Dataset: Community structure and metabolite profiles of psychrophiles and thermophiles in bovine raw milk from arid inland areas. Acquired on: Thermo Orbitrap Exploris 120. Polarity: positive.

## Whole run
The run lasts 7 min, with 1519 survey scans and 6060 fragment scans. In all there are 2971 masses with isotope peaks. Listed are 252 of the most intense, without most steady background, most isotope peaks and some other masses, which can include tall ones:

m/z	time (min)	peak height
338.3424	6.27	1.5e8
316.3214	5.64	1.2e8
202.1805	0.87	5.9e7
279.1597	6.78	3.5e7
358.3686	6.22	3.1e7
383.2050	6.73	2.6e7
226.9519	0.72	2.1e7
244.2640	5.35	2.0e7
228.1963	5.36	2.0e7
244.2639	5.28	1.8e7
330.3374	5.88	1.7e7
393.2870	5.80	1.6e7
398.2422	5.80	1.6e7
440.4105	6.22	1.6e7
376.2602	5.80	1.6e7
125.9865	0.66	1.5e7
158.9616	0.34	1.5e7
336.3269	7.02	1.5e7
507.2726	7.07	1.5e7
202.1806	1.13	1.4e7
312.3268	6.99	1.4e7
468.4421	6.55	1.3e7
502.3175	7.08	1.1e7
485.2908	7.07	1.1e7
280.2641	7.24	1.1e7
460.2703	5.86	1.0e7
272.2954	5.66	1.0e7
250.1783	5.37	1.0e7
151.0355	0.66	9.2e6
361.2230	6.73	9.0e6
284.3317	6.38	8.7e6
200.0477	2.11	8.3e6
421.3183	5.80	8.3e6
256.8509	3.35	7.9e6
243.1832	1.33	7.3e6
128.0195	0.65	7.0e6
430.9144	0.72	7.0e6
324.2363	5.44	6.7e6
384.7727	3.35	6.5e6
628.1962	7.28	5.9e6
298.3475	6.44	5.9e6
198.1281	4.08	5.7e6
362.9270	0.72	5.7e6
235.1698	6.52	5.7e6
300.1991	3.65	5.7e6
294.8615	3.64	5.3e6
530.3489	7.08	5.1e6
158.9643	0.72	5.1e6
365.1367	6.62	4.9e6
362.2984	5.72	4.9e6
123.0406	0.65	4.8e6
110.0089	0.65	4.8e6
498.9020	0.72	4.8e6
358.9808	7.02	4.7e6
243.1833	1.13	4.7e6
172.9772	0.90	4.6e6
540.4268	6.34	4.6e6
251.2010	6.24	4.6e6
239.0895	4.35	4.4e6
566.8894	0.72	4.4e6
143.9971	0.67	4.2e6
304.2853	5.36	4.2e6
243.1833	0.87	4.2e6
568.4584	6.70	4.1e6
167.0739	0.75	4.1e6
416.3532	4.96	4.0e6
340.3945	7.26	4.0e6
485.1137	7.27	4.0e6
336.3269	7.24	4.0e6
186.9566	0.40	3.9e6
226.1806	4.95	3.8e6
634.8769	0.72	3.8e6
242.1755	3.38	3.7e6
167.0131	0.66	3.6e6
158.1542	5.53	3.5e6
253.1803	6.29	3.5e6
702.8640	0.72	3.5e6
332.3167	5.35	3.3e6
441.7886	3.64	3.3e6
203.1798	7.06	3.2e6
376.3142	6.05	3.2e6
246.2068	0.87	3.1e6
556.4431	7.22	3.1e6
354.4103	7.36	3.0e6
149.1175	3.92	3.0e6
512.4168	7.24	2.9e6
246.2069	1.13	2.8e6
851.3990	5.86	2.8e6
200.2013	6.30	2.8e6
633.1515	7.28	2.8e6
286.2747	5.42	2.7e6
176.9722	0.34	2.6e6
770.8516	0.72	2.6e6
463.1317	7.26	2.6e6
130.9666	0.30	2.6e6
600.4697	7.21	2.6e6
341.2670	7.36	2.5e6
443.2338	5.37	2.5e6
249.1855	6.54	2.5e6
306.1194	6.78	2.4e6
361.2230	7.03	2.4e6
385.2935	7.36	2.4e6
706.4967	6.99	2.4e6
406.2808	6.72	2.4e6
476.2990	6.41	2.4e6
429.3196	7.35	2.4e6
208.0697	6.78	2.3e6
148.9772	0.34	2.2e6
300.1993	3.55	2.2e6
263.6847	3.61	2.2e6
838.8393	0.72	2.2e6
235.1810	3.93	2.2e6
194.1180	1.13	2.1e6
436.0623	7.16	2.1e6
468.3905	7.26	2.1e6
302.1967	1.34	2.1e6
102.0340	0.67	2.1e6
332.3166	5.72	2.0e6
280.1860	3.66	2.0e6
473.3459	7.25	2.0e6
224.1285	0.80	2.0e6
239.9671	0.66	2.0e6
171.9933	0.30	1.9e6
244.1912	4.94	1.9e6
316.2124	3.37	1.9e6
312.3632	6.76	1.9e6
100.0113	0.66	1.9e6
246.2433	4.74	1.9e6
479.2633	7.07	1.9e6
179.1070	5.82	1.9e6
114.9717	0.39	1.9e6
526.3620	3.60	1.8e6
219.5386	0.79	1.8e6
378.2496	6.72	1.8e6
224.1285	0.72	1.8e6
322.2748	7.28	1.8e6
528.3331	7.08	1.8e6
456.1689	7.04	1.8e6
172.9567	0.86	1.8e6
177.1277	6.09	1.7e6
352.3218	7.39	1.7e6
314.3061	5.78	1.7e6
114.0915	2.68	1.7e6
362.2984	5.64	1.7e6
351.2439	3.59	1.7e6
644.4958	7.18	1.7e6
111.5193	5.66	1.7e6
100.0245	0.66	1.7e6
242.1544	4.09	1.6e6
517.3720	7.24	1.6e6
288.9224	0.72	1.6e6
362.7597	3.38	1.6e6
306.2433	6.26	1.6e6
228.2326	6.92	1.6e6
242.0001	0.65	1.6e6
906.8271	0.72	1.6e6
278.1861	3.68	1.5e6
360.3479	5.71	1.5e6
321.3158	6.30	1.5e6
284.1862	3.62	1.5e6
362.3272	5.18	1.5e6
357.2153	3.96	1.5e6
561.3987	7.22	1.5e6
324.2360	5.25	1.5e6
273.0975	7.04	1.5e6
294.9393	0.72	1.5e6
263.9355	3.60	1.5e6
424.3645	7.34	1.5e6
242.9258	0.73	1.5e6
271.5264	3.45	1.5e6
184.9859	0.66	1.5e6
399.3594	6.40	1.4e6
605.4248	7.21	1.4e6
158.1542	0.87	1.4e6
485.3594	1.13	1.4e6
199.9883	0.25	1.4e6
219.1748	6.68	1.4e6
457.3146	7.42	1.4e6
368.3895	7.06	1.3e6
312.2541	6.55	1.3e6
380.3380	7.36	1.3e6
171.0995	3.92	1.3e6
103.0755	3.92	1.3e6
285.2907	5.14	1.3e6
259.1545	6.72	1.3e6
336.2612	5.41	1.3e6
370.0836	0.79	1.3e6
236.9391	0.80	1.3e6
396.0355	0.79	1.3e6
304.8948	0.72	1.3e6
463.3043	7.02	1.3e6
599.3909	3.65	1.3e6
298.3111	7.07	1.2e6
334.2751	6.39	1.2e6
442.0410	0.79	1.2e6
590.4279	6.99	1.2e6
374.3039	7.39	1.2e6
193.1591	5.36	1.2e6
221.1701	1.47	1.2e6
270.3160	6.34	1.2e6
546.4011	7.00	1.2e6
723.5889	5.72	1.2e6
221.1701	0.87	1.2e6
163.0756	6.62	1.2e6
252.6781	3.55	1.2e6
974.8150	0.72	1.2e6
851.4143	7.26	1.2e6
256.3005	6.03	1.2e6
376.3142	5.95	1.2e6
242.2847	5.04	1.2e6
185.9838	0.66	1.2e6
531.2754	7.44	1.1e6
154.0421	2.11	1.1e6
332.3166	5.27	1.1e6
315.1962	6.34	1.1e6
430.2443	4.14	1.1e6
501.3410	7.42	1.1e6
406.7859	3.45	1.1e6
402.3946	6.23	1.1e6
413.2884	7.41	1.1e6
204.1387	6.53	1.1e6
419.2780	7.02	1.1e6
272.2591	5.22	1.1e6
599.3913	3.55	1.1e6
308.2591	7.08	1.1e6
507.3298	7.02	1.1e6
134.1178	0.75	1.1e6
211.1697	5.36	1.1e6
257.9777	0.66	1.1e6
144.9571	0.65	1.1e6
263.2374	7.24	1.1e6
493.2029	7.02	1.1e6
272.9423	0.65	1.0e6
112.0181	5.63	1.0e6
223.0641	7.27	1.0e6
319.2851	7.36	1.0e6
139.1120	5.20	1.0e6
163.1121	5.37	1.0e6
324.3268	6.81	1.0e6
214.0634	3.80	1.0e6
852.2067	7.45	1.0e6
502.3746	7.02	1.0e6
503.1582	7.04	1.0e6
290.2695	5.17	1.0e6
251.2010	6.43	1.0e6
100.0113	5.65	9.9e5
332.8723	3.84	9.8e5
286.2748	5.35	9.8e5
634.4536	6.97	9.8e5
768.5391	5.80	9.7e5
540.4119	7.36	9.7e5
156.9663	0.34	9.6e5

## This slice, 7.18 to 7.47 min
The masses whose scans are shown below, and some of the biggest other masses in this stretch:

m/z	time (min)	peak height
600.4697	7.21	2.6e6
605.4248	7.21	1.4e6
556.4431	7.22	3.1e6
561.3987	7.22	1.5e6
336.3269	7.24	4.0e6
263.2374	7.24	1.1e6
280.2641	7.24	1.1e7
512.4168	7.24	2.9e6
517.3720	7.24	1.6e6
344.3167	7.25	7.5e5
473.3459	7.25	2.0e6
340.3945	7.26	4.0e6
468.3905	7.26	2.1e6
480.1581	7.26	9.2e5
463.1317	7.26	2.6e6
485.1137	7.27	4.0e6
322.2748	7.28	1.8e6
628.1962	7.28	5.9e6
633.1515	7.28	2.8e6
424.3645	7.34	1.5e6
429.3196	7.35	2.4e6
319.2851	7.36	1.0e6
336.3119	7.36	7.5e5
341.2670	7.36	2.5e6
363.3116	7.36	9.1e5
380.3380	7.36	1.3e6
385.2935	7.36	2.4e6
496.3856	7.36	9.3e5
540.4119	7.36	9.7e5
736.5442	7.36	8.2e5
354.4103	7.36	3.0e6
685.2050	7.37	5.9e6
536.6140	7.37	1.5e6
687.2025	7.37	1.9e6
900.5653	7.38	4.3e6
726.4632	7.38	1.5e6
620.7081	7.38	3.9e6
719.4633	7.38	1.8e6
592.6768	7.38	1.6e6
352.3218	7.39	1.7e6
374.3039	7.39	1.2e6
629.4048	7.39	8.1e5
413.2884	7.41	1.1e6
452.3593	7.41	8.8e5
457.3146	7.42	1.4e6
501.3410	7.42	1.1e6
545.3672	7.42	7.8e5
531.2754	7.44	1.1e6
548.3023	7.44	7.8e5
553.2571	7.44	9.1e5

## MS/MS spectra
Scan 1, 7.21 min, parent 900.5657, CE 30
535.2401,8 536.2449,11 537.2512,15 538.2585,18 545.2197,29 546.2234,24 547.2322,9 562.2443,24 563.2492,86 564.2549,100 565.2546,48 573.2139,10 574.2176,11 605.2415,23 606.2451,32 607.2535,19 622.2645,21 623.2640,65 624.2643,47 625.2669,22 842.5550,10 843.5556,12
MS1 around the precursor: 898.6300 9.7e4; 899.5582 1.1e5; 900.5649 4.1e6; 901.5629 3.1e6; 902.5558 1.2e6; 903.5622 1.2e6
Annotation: Tentative composition C55H74N5O6+. This ion alone may not settle the call.

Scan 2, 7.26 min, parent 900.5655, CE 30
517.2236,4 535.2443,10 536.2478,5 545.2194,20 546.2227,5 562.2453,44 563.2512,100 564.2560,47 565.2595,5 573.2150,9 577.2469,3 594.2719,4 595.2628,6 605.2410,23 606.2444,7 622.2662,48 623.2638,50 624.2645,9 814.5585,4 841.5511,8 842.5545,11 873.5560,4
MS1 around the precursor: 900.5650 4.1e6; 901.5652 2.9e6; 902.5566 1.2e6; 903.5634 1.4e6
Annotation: Tentative composition C55H74N5O6+. This ion alone may not settle the call.

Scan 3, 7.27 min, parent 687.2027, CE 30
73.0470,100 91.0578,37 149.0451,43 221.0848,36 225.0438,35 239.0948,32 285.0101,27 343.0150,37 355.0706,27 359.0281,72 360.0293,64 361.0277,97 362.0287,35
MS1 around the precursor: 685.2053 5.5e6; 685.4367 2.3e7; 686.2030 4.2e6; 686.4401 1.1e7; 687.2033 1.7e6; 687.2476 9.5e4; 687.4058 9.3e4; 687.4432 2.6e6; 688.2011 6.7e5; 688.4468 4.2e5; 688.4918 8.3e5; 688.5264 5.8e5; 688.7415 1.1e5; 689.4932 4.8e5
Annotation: Likely siloxane background ion. Confidence 0.95. The spectrum may be mixed.

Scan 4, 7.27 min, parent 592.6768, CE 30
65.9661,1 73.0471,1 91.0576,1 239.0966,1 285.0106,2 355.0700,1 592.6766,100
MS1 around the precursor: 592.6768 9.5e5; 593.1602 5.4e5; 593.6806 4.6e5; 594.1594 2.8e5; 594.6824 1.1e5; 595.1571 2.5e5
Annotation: Likely siloxane background ion. A better scan would help confirm this. Confidence 0.93.

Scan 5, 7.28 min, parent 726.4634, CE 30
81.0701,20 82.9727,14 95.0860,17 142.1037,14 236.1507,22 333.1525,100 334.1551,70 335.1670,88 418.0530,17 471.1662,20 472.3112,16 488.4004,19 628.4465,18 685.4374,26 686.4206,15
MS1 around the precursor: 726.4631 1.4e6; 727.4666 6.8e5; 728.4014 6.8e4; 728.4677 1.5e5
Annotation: Fragments with one fitting formula: 95.0860 C7H11+, 81.0701 C6H9+.

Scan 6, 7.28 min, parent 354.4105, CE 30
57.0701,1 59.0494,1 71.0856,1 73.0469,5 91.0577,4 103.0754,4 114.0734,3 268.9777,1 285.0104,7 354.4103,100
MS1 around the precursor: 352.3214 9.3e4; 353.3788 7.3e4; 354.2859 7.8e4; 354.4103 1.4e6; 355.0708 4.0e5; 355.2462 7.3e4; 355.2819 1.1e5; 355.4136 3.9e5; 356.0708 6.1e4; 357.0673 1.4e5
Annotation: Likely siloxane background ion. Confidence 0.95.

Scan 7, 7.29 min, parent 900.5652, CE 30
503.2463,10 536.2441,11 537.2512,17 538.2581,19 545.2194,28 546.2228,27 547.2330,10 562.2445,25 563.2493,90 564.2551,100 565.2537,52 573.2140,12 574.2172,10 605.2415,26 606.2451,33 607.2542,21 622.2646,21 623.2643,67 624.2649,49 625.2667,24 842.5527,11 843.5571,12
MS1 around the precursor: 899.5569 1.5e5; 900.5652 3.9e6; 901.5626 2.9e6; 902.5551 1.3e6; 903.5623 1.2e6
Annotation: Tentative composition C55H74N5O6+. This ion alone may not settle the call.

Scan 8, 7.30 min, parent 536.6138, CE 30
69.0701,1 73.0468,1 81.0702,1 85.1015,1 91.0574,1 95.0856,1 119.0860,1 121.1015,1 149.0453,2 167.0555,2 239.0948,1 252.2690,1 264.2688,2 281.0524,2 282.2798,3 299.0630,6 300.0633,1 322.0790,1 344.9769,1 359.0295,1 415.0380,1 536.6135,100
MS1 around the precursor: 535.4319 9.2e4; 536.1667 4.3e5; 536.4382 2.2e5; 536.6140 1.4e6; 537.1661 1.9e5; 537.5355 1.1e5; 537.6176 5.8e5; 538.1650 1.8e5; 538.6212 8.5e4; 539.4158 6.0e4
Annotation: Fragments with one fitting formula: 121.1015 C9H13+, 119.0860 C9H11+, 95.0856 C7H11+, 85.1015 C6H13+, 81.0702 C6H9+, 69.0701 C5H9+.

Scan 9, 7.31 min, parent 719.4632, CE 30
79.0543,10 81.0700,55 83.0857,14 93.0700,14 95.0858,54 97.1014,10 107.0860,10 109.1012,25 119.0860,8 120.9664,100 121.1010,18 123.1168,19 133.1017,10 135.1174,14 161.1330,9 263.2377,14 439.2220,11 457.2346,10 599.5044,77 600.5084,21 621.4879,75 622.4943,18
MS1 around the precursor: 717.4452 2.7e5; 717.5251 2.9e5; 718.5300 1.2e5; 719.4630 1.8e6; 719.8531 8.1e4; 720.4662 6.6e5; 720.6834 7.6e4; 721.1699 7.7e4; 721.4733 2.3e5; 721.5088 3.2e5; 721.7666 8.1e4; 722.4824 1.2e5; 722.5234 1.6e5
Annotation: Tentative composition C39H69NaO8P+. Confidence 0.90.
Peak assignments: m/z 79.0543 C6H7+; m/z 81.0700 C6H9+; m/z 83.0857 C6H11+; m/z 93.0700 C7H9+; m/z 95.0858 C7H11+; m/z 97.1014 C7H13+; m/z 107.0860 C8H11+; m/z 109.1012 C8H13+; m/z 119.0860 C9H11+; m/z 121.1010 C9H13+; m/z 123.1168 C9H15+; m/z 133.1017 C10H13+; m/z 135.1174 C10H15+; m/z 161.1330 C12H17+; m/z 263.2377 C18H31O+; m/z 439.2220 C21H37NaO6P+; m/z 621.4879 C39H66NaO4+; m/z 622.4943 C39H67NaO4+•

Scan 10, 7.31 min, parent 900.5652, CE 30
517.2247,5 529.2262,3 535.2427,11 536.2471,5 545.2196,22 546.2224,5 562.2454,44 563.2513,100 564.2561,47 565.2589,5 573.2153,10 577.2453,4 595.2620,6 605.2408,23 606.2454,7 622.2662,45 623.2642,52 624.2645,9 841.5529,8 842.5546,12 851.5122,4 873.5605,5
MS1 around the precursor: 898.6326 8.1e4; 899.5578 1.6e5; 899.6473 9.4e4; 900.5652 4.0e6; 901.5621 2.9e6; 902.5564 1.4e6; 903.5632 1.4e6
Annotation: Tentative composition C55H74N5O6+. This ion alone may not settle the call.

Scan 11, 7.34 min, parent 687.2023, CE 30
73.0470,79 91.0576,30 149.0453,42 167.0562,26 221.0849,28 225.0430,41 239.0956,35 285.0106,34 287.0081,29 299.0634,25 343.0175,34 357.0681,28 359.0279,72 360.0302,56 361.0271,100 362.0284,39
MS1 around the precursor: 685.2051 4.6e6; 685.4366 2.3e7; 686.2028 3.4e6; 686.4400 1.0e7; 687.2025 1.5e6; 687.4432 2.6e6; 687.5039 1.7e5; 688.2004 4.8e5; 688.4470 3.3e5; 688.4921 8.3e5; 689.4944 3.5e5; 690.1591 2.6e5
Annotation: Likely siloxane background ion. Confidence 0.95. The spectrum may be mixed.

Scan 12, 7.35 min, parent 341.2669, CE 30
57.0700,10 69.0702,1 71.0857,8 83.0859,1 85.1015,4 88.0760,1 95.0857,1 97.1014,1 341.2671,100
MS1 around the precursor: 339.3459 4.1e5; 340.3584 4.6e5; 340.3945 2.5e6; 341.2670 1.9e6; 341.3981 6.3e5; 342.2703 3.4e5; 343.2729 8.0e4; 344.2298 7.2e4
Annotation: Tentative composition C18H38NaO4+. Confidence 0.68.
Chance of each structure for C18H38O4 [M+Na]+: Triethylene Glycol Monododecyl Ether, CCCCCCCCCCCCOCCOCCOCCO, p=0.19; 1-O-(2R-hydroxy-pentadecyl)-glycerol, CCCCCCCCCCCCCC(O)COCC(O)CO, p=0.04; something else, p=0.77
Peak assignments: m/z 57.0700 C4H9+; m/z 69.0702 C5H9+; m/z 71.0857 C5H11+; m/z 83.0859 C6H11+; m/z 85.1015 C6H13+; m/z 95.0857 C7H11+; m/z 97.1014 C7H13+; m/z 341.2671 precursor

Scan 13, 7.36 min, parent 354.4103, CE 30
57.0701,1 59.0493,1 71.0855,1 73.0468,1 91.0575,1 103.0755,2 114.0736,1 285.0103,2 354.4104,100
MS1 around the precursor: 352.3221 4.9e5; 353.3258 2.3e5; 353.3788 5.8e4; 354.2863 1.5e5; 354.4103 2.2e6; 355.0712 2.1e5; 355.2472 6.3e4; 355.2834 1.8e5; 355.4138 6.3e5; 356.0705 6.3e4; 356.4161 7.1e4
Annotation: Likely siloxane background ion. Confidence 0.95.

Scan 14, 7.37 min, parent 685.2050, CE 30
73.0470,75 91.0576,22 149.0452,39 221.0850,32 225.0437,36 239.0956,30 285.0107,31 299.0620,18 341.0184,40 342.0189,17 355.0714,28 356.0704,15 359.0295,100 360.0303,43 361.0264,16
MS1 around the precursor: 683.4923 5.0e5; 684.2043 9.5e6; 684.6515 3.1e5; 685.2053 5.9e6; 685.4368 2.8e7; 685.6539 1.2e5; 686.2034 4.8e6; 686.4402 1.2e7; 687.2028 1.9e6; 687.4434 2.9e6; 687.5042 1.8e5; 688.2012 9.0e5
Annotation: Likely siloxane background ion. Confidence 0.95. The spectrum may be mixed.

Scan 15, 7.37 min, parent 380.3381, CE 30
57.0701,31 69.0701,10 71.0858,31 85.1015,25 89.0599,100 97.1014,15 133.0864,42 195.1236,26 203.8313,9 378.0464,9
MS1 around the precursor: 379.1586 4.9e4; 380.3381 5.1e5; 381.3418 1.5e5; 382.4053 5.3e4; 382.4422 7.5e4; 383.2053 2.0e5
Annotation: Likely 3,6,9,12-Tetraoxatetracosan-1-ol, CCCCCCCCCCCCOCCOCCOCCOCCO or a close isomer (C20H42O5, [M+NH4]+). Confidence 0.80.
Peak assignments: m/z 57.0701 C4H9+; m/z 69.0701 C5H9+; m/z 71.0858 C5H11+; m/z 85.1015 C6H13+; m/z 97.1014 C7H13+; m/z 195.1236 C8H19O5+

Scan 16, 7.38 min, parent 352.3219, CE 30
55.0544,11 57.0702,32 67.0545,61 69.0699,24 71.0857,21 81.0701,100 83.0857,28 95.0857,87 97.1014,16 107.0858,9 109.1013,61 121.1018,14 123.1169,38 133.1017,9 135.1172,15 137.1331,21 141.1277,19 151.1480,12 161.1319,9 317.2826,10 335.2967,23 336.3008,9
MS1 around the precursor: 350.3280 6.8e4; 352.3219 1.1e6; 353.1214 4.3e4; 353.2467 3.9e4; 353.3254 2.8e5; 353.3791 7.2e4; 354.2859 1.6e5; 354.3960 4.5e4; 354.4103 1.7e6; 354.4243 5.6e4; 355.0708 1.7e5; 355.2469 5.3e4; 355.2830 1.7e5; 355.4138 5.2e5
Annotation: Tentatively the lipid FA 22:3 (C22H38O2, [M+NH4]+). Confidence 0.58.
Peak assignments: m/z 55.0544 C4H7+; m/z 57.0702 C4H9+; m/z 67.0545 C5H7+; m/z 69.0699 C5H9+; m/z 71.0857 C5H11+; m/z 81.0701 C6H9+; m/z 83.0857 C6H11+; m/z 95.0857 C7H11+; m/z 97.1014 C7H13+; m/z 107.0858 C8H11+; m/z 109.1013 C8H13+; m/z 121.1018 C9H13+; m/z 123.1169 C9H15+; m/z 133.1017 C10H13+; m/z 135.1172 C10H15+; m/z 137.1331 C10H17+; m/z 141.1277 C9H17O+; m/z 151.1480 C11H19+; m/z 161.1319 C12H17+

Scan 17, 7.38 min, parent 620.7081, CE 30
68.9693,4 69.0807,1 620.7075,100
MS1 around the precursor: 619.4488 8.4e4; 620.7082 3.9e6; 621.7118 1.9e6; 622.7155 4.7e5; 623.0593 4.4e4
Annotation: Likely inorganic or metal-containing ion. A better scan would help confirm this. Confidence 0.78.

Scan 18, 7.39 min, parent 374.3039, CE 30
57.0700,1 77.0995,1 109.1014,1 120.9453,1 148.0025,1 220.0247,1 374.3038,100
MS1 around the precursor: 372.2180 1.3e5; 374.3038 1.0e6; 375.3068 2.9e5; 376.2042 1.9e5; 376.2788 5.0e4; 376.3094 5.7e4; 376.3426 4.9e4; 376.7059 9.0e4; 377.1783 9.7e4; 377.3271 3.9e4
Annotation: The ion is C22H41NNaO2+. This ion alone may not settle the call.

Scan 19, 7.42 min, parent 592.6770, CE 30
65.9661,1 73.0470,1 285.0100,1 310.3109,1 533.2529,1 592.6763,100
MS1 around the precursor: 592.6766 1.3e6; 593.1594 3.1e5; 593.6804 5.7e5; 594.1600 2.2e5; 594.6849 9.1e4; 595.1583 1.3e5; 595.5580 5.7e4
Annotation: Likely siloxane background ion. Confidence 0.95.

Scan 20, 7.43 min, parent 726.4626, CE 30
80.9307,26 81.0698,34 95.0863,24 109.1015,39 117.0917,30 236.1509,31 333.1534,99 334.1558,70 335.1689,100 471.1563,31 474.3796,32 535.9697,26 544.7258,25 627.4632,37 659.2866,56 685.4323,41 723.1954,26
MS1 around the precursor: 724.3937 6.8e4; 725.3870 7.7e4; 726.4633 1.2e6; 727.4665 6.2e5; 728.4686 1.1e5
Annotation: C41H57FN9O2+ fits the precursor's mass; [M+H]+ of C41H56FN9O2. Structure not assigned.
Peak assignments: m/z 81.0698 C6H9+; m/z 95.0863 C7H11+; m/z 109.1015 C8H13+; m/z 117.0917 C6H13O2+; m/z 236.1509 C11H18N5O+; m/z 333.1534 C22H20FNO+•; m/z 334.1558 C20H20N3O2+; m/z 335.1689 C22H22FNO+•; m/z 627.4632 C38H57N7O+•

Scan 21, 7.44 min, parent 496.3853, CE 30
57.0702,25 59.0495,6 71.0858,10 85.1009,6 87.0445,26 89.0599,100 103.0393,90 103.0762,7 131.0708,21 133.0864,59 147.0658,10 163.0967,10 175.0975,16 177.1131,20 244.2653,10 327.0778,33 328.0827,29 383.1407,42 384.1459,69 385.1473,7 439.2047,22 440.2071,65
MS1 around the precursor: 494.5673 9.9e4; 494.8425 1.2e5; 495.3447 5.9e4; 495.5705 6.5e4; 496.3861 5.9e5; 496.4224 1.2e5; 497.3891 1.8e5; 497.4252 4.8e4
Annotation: Tentative composition C25H54NO8+. The call may need more than this one scan. Confidence 0.80.
Peak assignments: m/z 57.0702 C4H9+; m/z 59.0495 C3H7O+; m/z 71.0858 C5H11+; m/z 85.1009 C6H13+; m/z 87.0445 C4H7O2+; m/z 89.0599 C4H9O2+; m/z 103.0393 C4H7O3+; m/z 103.0762 C5H11O2+; m/z 131.0708 C6H11O3+; m/z 133.0864 C6H13O3+; m/z 147.0658 C6H11O4+; m/z 163.0967 C7H15O4+; m/z 175.0975 C8H15O4+; m/z 177.1131 C8H17O4+

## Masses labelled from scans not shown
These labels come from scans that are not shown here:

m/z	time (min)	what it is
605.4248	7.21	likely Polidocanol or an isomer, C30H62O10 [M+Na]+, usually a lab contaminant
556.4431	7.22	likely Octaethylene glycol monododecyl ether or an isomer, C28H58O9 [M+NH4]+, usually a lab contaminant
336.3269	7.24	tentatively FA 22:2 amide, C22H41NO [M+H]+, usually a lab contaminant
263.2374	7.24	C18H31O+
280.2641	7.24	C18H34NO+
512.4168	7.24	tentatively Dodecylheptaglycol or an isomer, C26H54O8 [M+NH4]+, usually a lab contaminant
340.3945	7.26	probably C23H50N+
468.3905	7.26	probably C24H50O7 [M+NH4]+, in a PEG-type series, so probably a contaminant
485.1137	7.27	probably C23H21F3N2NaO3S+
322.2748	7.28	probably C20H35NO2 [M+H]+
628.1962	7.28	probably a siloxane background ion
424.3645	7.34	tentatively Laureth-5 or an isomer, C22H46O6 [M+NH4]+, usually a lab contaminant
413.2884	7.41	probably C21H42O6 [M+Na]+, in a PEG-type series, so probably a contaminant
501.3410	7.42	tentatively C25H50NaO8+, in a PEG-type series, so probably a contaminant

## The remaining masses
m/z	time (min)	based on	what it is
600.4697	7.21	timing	probably [M+NH4]+ of the molecule that gives 605.4248 (likely Polidocanol or an isomer), usually a lab contaminant
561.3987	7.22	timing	probably [M+Na]+ of the molecule that gives 556.4431 (likely Octaethylene glycol monododecyl ether or an isomer), usually a lab contaminant
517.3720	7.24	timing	probably [M+Na]+ of the molecule that gives 512.4168 (tentatively Dodecylheptaglycol or an isomer), usually a lab contaminant
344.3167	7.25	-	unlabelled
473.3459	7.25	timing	probably [M+Na]+ of the molecule that gives 468.3905 (C24H50O7), in a PEG-type series, so probably a contaminant
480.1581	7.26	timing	probably [M+NH4]+ of the molecule that gives 485.1137 (C23H21F3N2O3S)
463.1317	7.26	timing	probably [M+H]+ of the molecule that gives 485.1137 (C23H21F3N2O3S)
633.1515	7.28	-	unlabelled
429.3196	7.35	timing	probably [M+Na]+ of the molecule that gives 424.3645 (tentatively Laureth-5 or an isomer), usually a lab contaminant
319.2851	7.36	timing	probably [M+H]+ of the molecule that gives 341.2670 (tentatively C18H38O4), in a PEG-type series, so probably a contaminant
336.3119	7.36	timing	probably [M+NH4]+ of the molecule that gives 341.2670 (tentatively C18H38O4), in a PEG-type series, so probably a contaminant
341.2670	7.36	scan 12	tentatively C18H38NaO4+, which with 319.2851 and 336.3119 fits [M+Na]+ of C18H38O4, in a PEG-type series, so probably a contaminant
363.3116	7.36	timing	probably [M+H]+ of the molecule that gives 380.3380 (likely 3,6,9,12-Tetraoxatetracosan-1-ol or an isomer), usually a lab contaminant
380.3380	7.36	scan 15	likely 3,6,9,12-Tetraoxatetracosan-1-ol or an isomer, C20H42O5 [M+NH4]+, usually a lab contaminant
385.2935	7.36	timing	probably [M+Na]+ of the molecule that gives 380.3380 (likely 3,6,9,12-Tetraoxatetracosan-1-ol or an isomer), usually a lab contaminant
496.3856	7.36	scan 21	tentatively C25H54NO8+, in a PEG-type series, so probably a contaminant
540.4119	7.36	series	probably a PEG-type polymer or detergent, in a series with steps of C2H4O
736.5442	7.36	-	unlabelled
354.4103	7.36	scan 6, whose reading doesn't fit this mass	unlabelled
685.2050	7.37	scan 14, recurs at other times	probably a siloxane background ion (perhaps background, or a peak's tail)
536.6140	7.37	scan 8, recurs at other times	unlabelled (perhaps background, or a peak's tail)
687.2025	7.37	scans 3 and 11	probably a siloxane background ion
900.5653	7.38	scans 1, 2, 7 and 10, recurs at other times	tentatively C55H74N5O6+ (perhaps background, or a peak's tail)
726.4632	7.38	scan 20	probably C41H56FN9O2 [M+H]+
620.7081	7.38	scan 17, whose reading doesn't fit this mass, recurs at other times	unlabelled (perhaps background, or a peak's tail)
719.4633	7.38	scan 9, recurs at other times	tentatively C39H69NaO8P+ (perhaps background, or a peak's tail)
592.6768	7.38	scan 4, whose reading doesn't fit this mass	unlabelled
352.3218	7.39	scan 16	tentatively FA 22:3, C22H38O2 [M+NH4]+
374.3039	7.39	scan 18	probably C22H41NNaO2+
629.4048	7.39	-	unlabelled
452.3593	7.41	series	probably a PEG-type polymer or detergent, in a series with steps of C2H4O
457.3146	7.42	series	probably a PEG-type polymer or detergent, in a series with steps of C2H4O
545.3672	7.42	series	probably a PEG-type polymer or detergent, in a series with steps of C2H4O
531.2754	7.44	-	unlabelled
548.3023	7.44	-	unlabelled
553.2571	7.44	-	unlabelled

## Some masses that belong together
- At 7.21 min, 2 masses probably come from one molecule, likely Polidocanol or an isomer (C30H62O10), usually a lab contaminant: 605.4248 [M+Na]+ and 600.4697 [M+NH4]+.
- At 7.22 min, 2 masses probably come from one molecule, likely Octaethylene glycol monododecyl ether or an isomer (C28H58O9), usually a lab contaminant: 556.4431 [M+NH4]+ and 561.3987 [M+Na]+.
- At 7.24 min, 2 masses probably come from one molecule, tentatively Dodecylheptaglycol or an isomer (C26H54O8), usually a lab contaminant: 512.4168 [M+NH4]+ and 517.3720 [M+Na]+.
- At 7.26 min, 2 masses probably come from one molecule, C24H50O7, in a PEG-type series, so probably a contaminant: 468.3905 [M+NH4]+ and 473.3459 [M+Na]+.
- At 7.27 min, 3 masses probably come from one molecule, C23H21F3N2O3S: 485.1137 [M+Na]+, 463.1317 [M+H]+ and 480.1581 [M+NH4]+.
- At 7.34 min, 2 masses probably come from one molecule, tentatively Laureth-5 or an isomer (C22H46O6), usually a lab contaminant: 424.3645 [M+NH4]+ and 429.3196 [M+Na]+.
- At 7.36 min, 3 masses probably come from one molecule, likely 3,6,9,12-Tetraoxatetracosan-1-ol or an isomer (C20H42O5), usually a lab contaminant: 380.3380 [M+NH4]+, 363.3116 [M+H]+ and 385.2935 [M+Na]+.
- At 7.36 min, 3 masses probably come from one molecule, C18H38O4, in a PEG-type series, so probably a contaminant: 341.2670 [M+Na]+, 319.2851 [M+H]+ and 336.3119 [M+NH4]+.